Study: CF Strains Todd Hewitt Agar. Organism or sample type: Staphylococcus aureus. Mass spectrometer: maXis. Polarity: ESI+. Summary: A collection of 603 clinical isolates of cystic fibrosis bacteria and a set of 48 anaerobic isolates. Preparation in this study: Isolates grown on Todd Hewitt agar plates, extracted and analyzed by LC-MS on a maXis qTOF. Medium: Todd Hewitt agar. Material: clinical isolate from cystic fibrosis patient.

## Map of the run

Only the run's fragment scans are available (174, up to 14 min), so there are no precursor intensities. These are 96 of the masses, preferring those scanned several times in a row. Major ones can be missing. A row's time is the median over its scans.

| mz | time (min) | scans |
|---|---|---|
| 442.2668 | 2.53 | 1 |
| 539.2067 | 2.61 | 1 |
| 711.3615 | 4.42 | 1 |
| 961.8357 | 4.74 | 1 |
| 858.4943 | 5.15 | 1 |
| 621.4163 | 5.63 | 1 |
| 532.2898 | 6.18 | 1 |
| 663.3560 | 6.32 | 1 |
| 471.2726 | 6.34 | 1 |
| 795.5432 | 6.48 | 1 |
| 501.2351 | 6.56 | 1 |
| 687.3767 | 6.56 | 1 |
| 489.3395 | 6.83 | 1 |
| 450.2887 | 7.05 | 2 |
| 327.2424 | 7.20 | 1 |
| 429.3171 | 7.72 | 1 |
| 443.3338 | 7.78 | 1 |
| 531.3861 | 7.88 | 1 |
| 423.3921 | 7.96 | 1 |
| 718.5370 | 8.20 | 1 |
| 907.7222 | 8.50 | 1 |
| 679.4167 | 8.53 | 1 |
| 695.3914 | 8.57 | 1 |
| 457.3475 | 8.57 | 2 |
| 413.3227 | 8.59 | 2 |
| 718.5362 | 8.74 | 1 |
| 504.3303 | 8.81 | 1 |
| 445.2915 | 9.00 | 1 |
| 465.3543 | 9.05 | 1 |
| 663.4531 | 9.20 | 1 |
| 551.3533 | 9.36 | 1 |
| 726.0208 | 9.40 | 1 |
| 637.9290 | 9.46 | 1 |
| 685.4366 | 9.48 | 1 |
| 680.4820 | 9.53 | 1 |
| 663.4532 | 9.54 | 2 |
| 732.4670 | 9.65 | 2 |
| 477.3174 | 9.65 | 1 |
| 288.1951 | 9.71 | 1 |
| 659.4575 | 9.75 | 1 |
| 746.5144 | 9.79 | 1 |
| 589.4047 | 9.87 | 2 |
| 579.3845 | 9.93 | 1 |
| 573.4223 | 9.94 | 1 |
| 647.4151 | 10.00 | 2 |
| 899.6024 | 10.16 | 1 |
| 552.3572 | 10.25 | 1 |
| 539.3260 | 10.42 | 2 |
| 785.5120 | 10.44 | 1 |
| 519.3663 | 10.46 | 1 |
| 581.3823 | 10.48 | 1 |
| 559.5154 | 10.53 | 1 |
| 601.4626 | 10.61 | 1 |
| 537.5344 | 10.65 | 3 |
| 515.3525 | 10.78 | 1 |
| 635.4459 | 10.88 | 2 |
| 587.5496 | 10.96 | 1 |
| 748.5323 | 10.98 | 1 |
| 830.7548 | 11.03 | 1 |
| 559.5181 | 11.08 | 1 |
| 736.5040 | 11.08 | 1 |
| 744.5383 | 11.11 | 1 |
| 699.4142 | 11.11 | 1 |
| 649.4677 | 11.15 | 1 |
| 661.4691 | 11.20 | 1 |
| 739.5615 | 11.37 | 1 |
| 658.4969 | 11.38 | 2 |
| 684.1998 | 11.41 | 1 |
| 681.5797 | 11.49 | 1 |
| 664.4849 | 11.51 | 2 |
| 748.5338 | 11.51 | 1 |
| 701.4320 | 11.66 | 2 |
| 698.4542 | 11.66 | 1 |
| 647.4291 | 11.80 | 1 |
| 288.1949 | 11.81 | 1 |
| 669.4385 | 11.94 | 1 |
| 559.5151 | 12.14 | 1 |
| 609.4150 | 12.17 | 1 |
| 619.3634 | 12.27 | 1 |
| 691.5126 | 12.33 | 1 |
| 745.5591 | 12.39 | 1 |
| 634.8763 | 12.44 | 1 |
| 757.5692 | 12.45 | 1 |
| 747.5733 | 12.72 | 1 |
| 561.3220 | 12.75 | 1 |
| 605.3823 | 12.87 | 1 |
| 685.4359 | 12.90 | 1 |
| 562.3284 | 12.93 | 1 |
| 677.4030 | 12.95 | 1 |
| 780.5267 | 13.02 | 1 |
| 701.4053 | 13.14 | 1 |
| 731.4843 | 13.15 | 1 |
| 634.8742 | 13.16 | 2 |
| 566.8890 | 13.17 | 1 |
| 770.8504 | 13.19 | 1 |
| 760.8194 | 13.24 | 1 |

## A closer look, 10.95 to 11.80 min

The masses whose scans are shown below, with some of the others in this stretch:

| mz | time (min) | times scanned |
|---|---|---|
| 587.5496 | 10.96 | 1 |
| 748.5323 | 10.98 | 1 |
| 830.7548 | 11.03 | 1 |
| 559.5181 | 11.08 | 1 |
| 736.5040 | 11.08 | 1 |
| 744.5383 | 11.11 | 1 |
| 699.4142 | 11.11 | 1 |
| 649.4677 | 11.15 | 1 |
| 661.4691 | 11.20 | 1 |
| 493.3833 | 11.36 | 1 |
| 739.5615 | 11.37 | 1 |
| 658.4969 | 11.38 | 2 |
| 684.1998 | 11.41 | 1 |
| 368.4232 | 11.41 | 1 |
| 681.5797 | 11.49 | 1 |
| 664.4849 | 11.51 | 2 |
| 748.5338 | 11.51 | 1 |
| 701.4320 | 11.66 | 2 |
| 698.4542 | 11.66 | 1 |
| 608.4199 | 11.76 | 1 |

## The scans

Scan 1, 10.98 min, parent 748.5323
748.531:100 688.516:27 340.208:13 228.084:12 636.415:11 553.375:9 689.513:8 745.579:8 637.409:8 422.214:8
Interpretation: Ion formula probably C41H75NNaO9+. This ion alone may not settle the call.
Peak formulas, by exact mass:
- 422.214: C20H33NNaO7+
- 553.375: C31H53O8+
- 748.531: precursor

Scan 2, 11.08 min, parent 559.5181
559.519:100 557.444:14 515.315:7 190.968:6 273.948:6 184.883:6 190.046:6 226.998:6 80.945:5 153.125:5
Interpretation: Ion formula probably C34H68N2NaO2+. This ion alone may not settle the call.

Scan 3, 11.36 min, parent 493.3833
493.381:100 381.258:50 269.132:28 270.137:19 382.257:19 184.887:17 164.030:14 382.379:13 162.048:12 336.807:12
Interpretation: Ion formula probably C28H54NaO5+. This scan alone may not settle the call.

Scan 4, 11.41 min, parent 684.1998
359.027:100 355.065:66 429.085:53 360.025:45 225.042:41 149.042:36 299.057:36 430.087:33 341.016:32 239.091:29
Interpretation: Likely siloxane background ion.

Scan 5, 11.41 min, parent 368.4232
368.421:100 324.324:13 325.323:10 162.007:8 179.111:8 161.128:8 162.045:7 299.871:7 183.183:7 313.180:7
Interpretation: Ion formula probably C25H54N+. This scan alone may not settle the call.

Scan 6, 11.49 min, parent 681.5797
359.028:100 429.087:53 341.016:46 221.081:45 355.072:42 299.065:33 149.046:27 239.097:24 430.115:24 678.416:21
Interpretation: Likely siloxane background ion. This scan alone may not settle the call.

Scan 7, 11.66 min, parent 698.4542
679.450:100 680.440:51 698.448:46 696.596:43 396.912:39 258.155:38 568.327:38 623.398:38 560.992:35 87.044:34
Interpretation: Precursor loses H2O to 680.440. Small ions: 87.044 C4H7O2+.

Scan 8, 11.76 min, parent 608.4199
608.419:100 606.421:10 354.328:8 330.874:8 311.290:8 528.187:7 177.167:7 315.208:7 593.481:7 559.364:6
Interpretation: Ion formula probably C38H55N3NaO2+. This ion alone may not settle the call.

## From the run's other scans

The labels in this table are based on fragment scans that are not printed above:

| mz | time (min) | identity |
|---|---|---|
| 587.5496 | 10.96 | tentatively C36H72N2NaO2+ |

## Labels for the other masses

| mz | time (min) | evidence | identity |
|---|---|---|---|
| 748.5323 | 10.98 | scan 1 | tentatively C41H75NNaO9+ |
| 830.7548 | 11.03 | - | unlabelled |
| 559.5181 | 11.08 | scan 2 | tentatively C34H68N2NaO2+ |
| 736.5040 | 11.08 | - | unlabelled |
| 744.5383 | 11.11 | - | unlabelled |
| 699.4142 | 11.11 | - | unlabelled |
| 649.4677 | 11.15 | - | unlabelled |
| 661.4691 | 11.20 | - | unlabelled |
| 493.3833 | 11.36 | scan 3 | tentatively C28H54NaO5+ |
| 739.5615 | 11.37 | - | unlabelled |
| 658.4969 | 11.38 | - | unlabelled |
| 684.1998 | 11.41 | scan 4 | probably a siloxane background ion |
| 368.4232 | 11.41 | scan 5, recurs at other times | tentatively C25H54N+ (perhaps background, or a peak's tail) |
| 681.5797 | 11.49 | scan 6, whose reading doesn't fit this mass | unlabelled |
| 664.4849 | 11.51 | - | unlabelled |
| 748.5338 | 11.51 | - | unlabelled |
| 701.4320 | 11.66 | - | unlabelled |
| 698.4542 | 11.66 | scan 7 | unlabelled |
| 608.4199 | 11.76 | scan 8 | tentatively C38H55N3NaO2+ |